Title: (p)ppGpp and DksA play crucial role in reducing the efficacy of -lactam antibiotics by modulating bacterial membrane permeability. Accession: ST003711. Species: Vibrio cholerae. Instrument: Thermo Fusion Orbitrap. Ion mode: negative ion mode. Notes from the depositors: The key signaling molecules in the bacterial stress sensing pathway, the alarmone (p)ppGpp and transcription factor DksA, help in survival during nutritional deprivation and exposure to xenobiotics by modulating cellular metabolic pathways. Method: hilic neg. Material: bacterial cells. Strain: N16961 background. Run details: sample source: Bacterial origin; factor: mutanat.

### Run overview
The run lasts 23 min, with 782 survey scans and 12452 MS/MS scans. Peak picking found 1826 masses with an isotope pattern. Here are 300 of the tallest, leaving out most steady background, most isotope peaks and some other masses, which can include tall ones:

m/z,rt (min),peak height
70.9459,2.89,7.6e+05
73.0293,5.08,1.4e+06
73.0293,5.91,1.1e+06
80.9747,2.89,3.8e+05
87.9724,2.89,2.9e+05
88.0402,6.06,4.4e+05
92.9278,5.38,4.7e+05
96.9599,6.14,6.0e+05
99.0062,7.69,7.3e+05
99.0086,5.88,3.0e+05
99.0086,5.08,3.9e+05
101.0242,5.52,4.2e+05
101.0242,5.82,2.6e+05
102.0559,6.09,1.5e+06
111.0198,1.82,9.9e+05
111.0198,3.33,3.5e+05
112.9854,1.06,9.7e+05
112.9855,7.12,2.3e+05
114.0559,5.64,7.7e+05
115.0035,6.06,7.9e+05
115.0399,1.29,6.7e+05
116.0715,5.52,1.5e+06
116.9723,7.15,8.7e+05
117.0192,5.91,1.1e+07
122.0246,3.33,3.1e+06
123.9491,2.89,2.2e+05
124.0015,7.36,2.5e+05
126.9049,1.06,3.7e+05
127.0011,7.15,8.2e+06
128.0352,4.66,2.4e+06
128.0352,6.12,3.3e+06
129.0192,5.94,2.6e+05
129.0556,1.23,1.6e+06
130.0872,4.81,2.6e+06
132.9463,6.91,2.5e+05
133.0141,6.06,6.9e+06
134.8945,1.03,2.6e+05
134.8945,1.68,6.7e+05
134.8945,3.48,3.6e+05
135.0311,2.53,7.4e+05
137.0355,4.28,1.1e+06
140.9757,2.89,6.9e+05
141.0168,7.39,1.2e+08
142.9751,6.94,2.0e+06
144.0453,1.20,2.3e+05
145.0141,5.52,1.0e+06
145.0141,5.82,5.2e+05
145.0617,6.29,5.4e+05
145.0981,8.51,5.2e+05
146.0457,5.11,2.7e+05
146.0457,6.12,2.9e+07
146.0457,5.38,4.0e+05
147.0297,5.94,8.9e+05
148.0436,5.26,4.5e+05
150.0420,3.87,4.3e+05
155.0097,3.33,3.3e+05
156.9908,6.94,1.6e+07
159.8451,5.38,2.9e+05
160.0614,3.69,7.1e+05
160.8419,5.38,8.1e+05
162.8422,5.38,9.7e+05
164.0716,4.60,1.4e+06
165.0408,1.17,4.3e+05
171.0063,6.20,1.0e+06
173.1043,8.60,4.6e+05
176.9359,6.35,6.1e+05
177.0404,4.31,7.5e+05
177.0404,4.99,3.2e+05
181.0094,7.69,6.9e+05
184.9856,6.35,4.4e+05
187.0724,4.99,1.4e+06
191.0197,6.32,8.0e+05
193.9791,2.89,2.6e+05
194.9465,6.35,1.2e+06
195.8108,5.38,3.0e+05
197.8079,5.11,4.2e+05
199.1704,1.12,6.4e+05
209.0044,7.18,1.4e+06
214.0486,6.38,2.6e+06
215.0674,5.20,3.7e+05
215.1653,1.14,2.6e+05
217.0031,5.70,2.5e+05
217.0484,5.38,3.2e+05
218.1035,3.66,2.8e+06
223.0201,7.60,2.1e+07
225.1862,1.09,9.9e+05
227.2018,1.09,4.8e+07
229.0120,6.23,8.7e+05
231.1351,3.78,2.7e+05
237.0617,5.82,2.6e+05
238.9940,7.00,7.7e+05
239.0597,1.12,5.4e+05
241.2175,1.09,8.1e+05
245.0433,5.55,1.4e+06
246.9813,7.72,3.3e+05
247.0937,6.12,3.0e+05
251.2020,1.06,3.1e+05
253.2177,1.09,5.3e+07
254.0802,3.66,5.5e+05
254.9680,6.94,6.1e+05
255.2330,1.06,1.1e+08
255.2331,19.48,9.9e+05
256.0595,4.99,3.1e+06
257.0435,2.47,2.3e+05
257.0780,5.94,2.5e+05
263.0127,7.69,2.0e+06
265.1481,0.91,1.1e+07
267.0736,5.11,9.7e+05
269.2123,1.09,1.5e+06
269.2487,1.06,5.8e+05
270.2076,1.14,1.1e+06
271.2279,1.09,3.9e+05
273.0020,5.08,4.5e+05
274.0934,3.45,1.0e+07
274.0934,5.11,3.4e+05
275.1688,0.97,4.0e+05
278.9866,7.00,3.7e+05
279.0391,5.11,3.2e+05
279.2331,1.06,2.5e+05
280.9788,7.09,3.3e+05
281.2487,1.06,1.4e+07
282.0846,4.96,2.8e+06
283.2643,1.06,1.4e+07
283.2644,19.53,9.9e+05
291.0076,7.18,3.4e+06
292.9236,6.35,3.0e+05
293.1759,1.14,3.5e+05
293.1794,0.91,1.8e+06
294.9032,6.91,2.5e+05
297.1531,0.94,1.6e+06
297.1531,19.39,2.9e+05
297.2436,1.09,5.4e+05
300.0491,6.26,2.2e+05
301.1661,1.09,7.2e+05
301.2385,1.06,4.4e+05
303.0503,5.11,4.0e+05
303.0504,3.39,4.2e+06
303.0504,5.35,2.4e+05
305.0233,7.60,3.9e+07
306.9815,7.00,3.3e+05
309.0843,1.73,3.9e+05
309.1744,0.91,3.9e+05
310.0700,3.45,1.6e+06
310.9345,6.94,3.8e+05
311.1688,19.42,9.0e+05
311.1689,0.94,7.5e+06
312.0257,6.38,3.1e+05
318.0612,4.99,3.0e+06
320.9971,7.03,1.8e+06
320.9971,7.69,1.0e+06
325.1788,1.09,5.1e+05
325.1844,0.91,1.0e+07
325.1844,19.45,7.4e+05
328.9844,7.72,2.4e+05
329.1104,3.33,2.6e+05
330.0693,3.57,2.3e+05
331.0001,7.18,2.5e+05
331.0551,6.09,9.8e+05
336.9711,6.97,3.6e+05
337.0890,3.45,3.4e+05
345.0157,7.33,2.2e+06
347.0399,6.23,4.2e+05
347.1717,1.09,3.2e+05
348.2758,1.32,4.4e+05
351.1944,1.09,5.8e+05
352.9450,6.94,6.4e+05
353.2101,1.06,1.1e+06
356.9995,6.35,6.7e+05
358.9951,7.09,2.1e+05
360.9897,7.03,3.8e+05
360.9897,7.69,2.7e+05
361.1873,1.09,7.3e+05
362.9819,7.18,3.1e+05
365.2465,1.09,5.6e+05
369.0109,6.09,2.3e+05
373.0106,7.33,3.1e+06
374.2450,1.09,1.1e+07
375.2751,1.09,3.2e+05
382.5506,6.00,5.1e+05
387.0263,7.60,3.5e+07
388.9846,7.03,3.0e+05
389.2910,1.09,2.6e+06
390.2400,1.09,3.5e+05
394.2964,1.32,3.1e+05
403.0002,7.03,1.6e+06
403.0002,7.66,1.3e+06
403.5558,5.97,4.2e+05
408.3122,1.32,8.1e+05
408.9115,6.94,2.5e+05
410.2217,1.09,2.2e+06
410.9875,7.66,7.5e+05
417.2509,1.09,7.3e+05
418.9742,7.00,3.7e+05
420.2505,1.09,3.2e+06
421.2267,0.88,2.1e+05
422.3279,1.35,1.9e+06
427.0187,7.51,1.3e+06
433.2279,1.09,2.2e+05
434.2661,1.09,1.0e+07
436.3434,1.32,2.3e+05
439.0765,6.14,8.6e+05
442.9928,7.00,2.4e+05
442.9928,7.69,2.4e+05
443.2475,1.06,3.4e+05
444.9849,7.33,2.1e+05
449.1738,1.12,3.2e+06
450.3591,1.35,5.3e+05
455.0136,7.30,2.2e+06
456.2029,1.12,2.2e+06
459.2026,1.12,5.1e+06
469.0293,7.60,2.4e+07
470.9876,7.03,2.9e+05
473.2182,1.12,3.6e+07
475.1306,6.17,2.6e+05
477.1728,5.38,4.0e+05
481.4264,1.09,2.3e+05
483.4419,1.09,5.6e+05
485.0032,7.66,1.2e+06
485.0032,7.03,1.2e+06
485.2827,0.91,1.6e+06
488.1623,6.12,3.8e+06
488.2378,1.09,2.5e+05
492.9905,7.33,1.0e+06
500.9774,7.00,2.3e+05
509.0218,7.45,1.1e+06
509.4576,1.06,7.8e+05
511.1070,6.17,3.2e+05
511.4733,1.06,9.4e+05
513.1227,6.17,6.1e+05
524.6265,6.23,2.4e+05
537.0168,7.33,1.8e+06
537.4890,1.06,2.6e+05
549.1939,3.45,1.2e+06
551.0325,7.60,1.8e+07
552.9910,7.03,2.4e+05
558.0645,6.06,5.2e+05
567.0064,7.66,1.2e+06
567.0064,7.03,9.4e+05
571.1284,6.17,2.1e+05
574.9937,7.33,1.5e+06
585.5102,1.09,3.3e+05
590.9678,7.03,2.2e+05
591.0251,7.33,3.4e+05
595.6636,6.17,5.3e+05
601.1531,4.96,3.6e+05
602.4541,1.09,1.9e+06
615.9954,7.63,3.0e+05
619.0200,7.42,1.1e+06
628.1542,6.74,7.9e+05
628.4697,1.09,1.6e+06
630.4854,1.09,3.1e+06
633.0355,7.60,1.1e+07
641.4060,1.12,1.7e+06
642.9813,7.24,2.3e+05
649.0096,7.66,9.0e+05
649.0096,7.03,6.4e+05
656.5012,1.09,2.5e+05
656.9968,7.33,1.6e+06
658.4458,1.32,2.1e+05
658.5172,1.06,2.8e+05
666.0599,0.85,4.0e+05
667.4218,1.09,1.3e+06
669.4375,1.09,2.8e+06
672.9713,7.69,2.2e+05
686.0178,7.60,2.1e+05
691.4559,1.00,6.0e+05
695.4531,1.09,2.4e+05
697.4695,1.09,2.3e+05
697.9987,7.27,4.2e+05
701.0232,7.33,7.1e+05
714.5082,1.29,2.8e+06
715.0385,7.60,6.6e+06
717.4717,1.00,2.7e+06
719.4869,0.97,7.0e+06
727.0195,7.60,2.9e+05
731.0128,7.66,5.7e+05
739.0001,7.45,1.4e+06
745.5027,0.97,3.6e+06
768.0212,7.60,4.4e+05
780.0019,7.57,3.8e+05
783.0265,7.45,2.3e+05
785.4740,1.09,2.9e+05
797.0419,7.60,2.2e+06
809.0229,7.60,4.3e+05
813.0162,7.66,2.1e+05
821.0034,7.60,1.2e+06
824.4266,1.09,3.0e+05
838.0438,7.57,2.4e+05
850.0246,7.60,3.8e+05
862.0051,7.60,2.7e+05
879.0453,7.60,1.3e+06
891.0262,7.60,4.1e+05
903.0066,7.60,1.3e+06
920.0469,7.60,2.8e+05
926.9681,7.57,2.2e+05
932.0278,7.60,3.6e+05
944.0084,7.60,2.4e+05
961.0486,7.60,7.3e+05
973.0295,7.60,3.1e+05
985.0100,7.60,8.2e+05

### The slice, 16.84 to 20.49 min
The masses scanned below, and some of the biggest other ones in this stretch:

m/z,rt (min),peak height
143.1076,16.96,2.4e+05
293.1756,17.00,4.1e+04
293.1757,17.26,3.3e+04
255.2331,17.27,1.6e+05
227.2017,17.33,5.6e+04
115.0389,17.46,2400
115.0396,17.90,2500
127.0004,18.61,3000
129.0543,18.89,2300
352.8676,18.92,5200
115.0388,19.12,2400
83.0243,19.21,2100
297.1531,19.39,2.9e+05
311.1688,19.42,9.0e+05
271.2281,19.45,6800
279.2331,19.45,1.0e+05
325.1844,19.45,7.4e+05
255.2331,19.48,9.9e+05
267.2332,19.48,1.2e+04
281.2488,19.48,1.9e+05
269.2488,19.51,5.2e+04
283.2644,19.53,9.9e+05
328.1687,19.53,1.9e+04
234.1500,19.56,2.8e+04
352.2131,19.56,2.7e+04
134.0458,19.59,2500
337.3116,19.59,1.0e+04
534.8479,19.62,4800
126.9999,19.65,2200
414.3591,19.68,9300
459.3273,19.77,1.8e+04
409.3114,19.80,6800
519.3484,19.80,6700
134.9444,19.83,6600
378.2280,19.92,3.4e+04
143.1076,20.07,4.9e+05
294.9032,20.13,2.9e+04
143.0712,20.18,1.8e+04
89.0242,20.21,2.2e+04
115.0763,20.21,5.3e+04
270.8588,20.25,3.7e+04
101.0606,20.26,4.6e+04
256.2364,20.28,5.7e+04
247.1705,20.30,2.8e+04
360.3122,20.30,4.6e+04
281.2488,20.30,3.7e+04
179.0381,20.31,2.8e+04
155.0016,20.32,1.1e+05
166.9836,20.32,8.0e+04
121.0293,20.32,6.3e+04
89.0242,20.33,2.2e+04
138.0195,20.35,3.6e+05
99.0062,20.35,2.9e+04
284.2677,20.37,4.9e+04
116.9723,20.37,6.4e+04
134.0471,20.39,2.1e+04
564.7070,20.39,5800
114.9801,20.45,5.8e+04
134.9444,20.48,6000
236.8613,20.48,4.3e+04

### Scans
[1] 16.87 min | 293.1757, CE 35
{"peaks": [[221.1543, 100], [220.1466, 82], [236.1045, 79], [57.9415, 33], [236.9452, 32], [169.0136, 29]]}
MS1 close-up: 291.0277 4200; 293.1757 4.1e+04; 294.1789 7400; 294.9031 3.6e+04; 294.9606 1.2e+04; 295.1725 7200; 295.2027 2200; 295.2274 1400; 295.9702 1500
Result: The ion is C17H25O4-.
Peak assignments:
236.1045 C13H16O4-•
221.1543 C14H21O2- (loss of C3H4O2)
220.1466 C14H20O2-•

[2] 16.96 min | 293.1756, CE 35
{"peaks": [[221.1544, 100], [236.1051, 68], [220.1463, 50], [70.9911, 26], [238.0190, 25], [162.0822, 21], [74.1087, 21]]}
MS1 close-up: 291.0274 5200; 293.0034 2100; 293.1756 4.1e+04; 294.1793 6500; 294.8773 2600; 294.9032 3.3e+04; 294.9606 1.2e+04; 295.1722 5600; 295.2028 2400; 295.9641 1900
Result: The ion is C17H25O4-.
Peak assignments:
236.1051 C13H16O4-•
221.1544 C14H21O2- (loss of C3H4O2)
220.1463 C14H20O2-•

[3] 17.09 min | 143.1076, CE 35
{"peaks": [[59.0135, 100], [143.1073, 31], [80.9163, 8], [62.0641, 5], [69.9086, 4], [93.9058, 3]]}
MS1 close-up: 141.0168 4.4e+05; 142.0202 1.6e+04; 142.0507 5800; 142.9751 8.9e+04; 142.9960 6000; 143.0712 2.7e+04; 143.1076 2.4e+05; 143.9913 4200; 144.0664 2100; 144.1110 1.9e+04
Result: The ion is C8H15O2-.
Peak assignments:
143.1073 precursor
59.0135 C2H3O2- (loss of C6H12)

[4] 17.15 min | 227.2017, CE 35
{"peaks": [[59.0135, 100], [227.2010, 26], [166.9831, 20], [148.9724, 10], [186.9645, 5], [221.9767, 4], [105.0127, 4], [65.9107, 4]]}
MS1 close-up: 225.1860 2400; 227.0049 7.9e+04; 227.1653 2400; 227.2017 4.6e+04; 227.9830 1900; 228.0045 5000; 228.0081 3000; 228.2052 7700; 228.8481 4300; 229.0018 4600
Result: C14H27O2-; most likely C14H28O2 as [M-H]-. No structure assigned.
Peak assignments:
227.2010 precursor
59.0135 C2H3O2-
Possible structures for C14H28O2 [M-H]- (probability):
Dodecyl acetate, CCCCCCCCCCCCOC(C)=O: 0.11
Myristic acid, CCCCCCCCCCCCCC(=O)O: 0.10
something else: 0.79

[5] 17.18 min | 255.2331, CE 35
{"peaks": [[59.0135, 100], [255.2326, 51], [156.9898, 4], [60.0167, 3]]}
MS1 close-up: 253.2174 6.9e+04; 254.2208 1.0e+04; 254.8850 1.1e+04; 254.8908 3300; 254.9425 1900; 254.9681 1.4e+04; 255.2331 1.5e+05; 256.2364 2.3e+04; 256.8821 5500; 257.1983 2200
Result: C16H31O2-; most likely C16H32O2 as [M-H]-. No structure assigned.
Peak assignments:
255.2326 precursor
59.0135 C2H3O2-

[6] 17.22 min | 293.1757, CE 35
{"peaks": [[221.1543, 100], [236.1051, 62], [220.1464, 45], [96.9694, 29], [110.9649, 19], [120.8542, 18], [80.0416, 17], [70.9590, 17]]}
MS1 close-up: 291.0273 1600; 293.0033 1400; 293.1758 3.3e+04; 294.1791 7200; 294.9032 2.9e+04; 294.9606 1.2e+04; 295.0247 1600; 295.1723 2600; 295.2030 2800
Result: The ion is C17H25O4-.
Peak assignments:
236.1051 C13H16O4-•
221.1543 C14H21O2- (loss of C3H4O2)
220.1464 C14H20O2-•

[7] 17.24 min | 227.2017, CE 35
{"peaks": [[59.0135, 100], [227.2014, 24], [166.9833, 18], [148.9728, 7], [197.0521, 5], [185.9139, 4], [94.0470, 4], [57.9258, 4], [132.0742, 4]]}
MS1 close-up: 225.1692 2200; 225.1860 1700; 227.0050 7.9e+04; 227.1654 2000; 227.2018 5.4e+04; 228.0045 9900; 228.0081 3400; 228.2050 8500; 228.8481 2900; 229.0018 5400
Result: C14H27O2-; most likely C14H28O2 as [M-H]-. No structure assigned.
Peak assignments:
227.2014 precursor
59.0135 C2H3O2-
Possible structures for C14H28O2 [M-H]- (probability):
Dodecyl acetate, CCCCCCCCCCCCOC(C)=O: 0.11
Myristic acid, CCCCCCCCCCCCCC(=O)O: 0.10
something else: 0.79

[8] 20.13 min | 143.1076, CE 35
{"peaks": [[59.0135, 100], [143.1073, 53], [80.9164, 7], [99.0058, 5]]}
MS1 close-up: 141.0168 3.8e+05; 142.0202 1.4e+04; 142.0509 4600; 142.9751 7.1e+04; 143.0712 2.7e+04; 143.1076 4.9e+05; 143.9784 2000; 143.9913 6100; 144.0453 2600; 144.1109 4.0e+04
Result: C8H15O2-; most likely C8H16O2 as [M-H]-. No structure assigned.
Peak assignments:
143.1073 precursor
59.0135 C2H3O2- (loss of C6H12)
Possible structures for C8H16O2 [M-H]- (probability):
octanoate, CCCCCCCC(=O)O: 0.33
Hexyl acetate, CCCCCCOC(C)=O: 0.04
something else: 0.63

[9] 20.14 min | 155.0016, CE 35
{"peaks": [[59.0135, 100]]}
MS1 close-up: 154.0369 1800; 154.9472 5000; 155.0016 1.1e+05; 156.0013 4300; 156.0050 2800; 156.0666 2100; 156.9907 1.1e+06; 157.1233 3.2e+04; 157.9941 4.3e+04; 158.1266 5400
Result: Tentative composition C3H7O5S-. This spectrum alone may not be enough to confirm it.
Peak assignments:
59.0135 C2H3O2- (loss of CH4O3S)
Possible structures for C3H8O5S [M-H]- (probability):
LLQ, O=S(=O)(O)CC(O)CO: 0.45
2,2-dihydroxypropane-1-sulfonic acid, CC(O)(O)CS(=O)(=O)O: 0.03
something else: 0.52

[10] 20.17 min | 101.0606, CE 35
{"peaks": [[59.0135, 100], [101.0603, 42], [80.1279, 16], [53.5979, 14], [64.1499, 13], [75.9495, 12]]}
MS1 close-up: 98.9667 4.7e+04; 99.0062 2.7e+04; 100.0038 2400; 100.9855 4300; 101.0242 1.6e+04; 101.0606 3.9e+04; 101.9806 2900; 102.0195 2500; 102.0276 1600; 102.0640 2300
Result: C5H9O2-; most likely C5H10O2 as [M-H]-. No structure assigned. A better scan would help confirm this.
Peak assignments:
101.0603 precursor
59.0135 C2H3O2- (loss of C3H6)

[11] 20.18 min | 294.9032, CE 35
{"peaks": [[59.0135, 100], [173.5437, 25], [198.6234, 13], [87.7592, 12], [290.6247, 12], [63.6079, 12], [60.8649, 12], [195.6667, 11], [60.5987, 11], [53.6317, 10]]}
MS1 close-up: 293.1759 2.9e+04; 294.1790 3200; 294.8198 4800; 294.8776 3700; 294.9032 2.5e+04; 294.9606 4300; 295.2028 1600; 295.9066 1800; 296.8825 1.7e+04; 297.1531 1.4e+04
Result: Probably not a sample metabolite as such: salt cluster ion, C4H6O8ClK2-. A better scan would help confirm this.

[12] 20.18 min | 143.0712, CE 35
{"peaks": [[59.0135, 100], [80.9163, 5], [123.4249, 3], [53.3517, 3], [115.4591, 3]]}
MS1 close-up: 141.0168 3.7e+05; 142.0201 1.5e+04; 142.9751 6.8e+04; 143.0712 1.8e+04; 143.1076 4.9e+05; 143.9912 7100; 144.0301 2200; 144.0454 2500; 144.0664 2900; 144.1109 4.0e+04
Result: C7H11O3-; most likely C7H12O3 as [M-H]-. No structure assigned. The spectrum may be mixed.
Peak assignments:
59.0135 C2H3O2- (loss of C5H8O)

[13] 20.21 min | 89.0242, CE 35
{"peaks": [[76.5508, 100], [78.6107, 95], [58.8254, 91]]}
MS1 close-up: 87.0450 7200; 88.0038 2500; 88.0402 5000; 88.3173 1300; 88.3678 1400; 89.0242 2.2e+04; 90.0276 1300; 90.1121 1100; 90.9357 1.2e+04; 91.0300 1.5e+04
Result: The ion is C3H5O3-. Possibly formed in the source. Some main peaks are unassigned, so the spectrum may be mixed.

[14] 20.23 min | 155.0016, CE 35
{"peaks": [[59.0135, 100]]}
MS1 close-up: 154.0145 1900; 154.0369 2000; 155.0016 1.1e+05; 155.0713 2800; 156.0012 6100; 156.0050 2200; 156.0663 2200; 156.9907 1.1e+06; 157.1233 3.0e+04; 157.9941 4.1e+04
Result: Tentative composition C3H7O5S-. This spectrum alone may not be enough to confirm it.
Peak assignments:
59.0135 C2H3O2- (loss of CH4O3S)
Possible structures for C3H8O5S [M-H]- (probability):
LLQ, O=S(=O)(O)CC(O)CO: 0.45
2,2-dihydroxypropane-1-sulfonic acid, CC(O)(O)CS(=O)(=O)O: 0.03
something else: 0.52

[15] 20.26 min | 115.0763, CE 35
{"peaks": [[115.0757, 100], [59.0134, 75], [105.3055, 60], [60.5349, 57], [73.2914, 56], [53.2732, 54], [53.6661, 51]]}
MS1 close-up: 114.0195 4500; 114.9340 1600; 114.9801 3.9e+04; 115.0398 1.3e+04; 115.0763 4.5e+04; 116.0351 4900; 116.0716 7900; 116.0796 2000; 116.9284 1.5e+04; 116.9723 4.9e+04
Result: The ion is C6H11O2-. A better scan would help confirm this. The spectrum may be mixed.

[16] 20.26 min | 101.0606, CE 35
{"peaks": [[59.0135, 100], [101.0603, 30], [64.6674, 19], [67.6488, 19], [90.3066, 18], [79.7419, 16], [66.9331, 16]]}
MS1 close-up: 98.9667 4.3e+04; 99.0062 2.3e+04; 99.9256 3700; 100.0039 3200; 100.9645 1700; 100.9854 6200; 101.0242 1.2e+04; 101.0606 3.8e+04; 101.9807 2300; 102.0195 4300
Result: C5H9O2-; most likely C5H10O2 as [M-H]-. No structure assigned. A better scan would help confirm this.
Peak assignments:
101.0603 precursor
59.0135 C2H3O2- (loss of C3H6)

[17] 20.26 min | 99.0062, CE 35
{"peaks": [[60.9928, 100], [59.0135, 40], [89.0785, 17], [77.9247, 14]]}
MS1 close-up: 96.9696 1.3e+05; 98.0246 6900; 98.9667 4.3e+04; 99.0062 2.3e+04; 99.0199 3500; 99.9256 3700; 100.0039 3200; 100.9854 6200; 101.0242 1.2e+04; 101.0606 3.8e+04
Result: Probably not a sample metabolite as such: salt cluster ion, C2H4O3Na-. A better scan would help confirm this. The spectrum may be mixed.

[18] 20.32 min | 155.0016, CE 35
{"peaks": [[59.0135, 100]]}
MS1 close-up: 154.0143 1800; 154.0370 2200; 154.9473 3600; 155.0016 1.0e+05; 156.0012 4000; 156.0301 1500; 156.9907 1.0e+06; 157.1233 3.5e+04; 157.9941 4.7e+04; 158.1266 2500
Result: Tentative composition C3H7O5S-. This spectrum alone may not be enough to confirm it.
Peak assignments:
59.0135 C2H3O2- (loss of CH4O3S)
Possible structures for C3H8O5S [M-H]- (probability):
LLQ, O=S(=O)(O)CC(O)CO: 0.39
something else: 0.61

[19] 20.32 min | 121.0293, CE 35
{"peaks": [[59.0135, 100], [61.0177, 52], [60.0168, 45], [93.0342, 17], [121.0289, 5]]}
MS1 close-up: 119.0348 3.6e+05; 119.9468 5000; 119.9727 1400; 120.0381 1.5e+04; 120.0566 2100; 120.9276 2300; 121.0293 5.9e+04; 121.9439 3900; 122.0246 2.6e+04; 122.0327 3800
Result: C7H5O2-; most likely C7H6O2 as [M-H]-. No structure assigned.

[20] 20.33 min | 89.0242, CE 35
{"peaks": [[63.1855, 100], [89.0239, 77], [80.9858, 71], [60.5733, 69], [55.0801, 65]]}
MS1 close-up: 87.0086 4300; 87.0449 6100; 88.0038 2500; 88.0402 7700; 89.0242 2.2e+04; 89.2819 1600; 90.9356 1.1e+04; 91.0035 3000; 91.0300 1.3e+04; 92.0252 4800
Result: The ion is C3H5O3-. Possibly formed in the source. Some main peaks are unassigned, so the spectrum may be mixed.

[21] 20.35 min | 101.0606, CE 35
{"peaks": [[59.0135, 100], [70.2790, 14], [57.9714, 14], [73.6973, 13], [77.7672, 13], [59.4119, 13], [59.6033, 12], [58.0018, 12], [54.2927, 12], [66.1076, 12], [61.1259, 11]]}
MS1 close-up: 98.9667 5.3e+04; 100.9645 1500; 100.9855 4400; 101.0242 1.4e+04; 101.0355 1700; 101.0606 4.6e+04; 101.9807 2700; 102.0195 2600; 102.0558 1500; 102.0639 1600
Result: Tentative composition C5H9O2-. Some main peaks are unassigned, so the spectrum may be mixed.

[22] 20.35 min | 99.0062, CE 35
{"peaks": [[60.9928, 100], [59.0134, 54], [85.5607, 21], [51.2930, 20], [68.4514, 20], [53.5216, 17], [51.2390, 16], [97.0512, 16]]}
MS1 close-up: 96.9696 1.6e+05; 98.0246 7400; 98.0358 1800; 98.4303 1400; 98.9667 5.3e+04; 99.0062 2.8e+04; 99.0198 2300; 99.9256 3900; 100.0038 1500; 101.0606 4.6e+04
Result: Probably not a sample metabolite as such: salt cluster ion, C2H4O3Na-. A better scan would help confirm this. The spectrum may be mixed.

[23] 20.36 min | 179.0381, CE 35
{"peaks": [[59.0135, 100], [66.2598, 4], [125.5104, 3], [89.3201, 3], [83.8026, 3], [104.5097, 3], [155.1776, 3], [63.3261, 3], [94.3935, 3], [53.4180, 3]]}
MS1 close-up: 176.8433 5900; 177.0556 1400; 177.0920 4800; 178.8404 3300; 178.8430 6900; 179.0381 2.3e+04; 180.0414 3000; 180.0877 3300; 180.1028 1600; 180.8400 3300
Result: C6H11O4S-; most likely C6H12O4S as [M-H]-. No structure assigned. A better scan would help confirm this.
Peak assignments:
59.0135 C2H3O2-

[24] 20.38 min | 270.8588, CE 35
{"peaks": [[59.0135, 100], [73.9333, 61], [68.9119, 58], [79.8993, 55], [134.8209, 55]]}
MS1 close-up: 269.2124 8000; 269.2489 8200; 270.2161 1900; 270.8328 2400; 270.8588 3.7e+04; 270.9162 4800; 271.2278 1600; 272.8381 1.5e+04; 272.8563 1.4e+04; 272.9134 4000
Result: Likely inorganic or metal-containing ion.

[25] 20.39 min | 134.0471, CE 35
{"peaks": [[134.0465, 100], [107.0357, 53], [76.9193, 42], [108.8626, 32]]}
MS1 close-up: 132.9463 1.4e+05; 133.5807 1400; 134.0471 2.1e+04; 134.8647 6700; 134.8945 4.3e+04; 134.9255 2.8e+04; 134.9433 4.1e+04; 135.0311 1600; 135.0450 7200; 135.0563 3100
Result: Tentative composition C5H4N5-.

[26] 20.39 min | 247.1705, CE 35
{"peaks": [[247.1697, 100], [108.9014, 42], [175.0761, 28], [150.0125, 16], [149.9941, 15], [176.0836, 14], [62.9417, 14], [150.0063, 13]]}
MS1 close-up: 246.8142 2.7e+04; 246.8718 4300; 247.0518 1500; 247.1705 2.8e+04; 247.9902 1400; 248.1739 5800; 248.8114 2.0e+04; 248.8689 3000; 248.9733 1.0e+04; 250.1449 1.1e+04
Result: Tentative composition C16H23O2-. The spectrum may be mixed.

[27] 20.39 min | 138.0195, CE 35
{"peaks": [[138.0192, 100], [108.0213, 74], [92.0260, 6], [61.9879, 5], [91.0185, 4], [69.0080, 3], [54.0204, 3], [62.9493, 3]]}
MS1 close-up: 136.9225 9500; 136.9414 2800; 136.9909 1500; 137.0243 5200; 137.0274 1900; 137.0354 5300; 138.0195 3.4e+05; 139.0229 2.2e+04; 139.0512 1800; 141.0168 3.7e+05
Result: C6H4NO3-; most likely C6H5NO3 as [M-H]-. No structure assigned.

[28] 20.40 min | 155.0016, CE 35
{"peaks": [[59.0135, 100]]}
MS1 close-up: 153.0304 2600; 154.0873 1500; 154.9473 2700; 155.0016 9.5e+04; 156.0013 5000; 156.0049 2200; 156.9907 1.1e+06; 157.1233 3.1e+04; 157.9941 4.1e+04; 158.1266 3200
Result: Tentative composition C3H7O5S-. This spectrum alone may not be enough to confirm it.
Peak assignments:
59.0135 C2H3O2- (loss of CH4O3S)
Possible structures for C3H8O5S [M-H]- (probability):
LLQ, O=S(=O)(O)CC(O)CO: 0.45
2,2-dihydroxypropane-1-sulfonic acid, CC(O)(O)CS(=O)(=O)O: 0.03
something else: 0.52

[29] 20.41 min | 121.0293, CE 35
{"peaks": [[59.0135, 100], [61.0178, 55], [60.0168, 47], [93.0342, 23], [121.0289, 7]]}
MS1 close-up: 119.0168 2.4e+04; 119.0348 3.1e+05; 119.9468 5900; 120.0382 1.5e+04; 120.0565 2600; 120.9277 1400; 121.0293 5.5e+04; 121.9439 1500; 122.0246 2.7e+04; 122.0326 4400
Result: C7H5O2-; most likely C7H6O2 as [M-H]-. No structure assigned.

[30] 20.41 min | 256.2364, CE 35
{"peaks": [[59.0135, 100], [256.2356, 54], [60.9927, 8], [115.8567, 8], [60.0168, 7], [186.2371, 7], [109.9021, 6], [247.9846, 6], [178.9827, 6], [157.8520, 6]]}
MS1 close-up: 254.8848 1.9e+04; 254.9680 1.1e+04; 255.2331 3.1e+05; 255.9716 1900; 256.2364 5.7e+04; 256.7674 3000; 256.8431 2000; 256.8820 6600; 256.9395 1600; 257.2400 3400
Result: C16H31O2-; most likely C16H32O2 as [M-H]-. No structure assigned. What was isolated is the M+1 isotope of that ion.

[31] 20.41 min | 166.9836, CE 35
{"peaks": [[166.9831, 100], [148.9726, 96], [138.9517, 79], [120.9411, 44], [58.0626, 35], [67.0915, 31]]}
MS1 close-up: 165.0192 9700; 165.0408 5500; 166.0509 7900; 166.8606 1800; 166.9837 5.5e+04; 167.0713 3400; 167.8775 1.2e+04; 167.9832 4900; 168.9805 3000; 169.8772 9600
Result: Likely inorganic or metal-containing ion.

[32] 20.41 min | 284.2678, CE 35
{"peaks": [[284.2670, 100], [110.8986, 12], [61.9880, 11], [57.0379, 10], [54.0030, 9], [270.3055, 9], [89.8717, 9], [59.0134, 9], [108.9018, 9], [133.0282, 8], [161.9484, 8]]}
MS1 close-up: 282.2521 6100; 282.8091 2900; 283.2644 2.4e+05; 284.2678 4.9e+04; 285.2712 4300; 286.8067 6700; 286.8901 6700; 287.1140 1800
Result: Tentative composition C18H35O2-. What was isolated is the M+1 isotope of that ion.

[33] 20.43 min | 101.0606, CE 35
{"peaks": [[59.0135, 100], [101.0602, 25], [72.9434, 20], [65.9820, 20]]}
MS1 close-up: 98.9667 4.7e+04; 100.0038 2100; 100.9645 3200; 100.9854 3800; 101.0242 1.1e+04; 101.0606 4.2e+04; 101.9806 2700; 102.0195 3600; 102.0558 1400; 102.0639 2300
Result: Tentative composition C5H9O2-.
Peak assignments:
101.0602 precursor
59.0135 C2H3O2- (loss of C3H6)

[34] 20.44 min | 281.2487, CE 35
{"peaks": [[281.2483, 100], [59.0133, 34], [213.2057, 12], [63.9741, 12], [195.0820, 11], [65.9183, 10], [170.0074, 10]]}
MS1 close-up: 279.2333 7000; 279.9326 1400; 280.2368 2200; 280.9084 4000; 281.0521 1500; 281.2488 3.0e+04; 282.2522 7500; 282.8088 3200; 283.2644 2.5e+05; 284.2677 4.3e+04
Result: Tentative composition C18H33O2-. A better scan would help confirm this.

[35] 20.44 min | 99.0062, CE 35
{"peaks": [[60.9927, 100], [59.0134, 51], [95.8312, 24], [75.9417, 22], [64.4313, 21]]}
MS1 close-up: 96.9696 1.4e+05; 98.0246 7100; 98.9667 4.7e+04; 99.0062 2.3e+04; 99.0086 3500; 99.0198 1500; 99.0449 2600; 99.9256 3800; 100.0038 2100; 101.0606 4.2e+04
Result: Probably not a sample metabolite as such: salt cluster ion, C2H4O3Na-. A better scan would help confirm this. The spectrum may be mixed.

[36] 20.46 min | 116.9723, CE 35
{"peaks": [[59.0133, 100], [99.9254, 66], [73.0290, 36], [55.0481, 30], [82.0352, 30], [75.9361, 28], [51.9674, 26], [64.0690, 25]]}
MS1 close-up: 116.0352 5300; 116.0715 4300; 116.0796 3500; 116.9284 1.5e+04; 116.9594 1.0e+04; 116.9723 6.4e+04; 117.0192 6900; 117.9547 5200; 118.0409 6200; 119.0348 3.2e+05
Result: No annotation.

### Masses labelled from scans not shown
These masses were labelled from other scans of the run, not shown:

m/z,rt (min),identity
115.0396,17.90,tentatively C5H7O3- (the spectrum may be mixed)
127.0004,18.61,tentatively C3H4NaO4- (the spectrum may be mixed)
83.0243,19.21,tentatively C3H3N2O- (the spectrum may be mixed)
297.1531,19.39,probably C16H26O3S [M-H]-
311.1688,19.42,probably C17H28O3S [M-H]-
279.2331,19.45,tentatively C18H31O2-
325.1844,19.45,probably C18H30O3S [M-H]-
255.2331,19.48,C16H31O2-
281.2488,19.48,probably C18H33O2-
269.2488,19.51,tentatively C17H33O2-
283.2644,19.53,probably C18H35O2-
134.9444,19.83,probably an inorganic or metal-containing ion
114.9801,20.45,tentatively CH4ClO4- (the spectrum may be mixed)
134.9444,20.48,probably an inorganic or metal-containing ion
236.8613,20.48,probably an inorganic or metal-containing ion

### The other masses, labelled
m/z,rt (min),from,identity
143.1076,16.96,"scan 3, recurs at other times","C8H15O2- (perhaps background, or a peak's tail)"
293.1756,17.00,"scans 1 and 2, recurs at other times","C17H25O4- (perhaps background, or a peak's tail)"
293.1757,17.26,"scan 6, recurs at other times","C17H25O4- (perhaps background, or a peak's tail)"
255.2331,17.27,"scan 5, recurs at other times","probably C16H32O2 [M-H]- (perhaps background, or a peak's tail)"
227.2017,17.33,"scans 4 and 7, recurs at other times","probably C14H28O2 [M-H]- (perhaps background, or a peak's tail)"
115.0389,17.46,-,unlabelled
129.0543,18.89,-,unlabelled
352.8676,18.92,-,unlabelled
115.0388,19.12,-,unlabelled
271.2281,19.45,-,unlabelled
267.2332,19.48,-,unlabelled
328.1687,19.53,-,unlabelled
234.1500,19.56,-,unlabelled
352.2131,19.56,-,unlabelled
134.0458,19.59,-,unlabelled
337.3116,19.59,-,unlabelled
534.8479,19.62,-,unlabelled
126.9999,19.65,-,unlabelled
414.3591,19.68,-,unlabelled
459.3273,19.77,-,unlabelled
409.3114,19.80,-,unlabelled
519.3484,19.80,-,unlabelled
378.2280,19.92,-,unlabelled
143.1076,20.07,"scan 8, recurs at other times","probably C8H16O2 [M-H]- (perhaps background, or a peak's tail)"
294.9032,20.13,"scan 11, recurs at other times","probably a salt cluster ion (perhaps background, or a peak's tail)"
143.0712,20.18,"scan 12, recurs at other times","probably C7H12O3 [M-H]- (the spectrum may be mixed) (perhaps background, or a peak's tail)"
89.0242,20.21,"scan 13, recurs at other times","probably C3H5O3- (the spectrum may be mixed) (perhaps background, or a peak's tail)"
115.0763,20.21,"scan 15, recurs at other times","probably C6H11O2- (the spectrum may be mixed) (perhaps background, or a peak's tail)"
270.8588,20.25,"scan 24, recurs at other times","probably an inorganic or metal-containing ion (perhaps background, or a peak's tail)"
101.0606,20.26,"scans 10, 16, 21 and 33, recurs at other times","probably C5H10O2 [M-H]- (perhaps background, or a peak's tail)"
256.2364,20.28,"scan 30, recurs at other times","perhaps an isotope peak of C16H31O2- (perhaps background, or a peak's tail)"
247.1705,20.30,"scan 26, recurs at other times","tentatively C16H23O2- (the spectrum may be mixed) (perhaps background, or a peak's tail)"
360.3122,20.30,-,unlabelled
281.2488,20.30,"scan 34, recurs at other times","tentatively C18H33O2- (perhaps background, or a peak's tail)"
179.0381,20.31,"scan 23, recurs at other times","probably C6H12O4S [M-H]- (perhaps background, or a peak's tail)"
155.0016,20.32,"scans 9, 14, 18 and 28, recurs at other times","tentatively C3H7O5S- (perhaps background, or a peak's tail)"
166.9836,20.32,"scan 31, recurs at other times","probably an inorganic or metal-containing ion (perhaps background, or a peak's tail)"
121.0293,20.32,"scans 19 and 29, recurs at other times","probably C7H6O2 [M-H]- (perhaps background, or a peak's tail)"
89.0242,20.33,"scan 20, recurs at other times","probably C3H5O3- (the spectrum may be mixed) (perhaps background, or a peak's tail)"
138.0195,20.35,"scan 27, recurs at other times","probably C6H5NO3 [M-H]- (perhaps background, or a peak's tail)"
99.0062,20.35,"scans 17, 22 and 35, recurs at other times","probably a salt cluster ion (perhaps background, or a peak's tail)"
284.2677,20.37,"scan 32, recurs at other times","perhaps an isotope peak of C18H35O2- (perhaps background, or a peak's tail)"
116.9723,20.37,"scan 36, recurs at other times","unlabelled (perhaps background, or a peak's tail)"
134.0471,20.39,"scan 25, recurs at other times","tentatively C5H4N5- (perhaps background, or a peak's tail)"
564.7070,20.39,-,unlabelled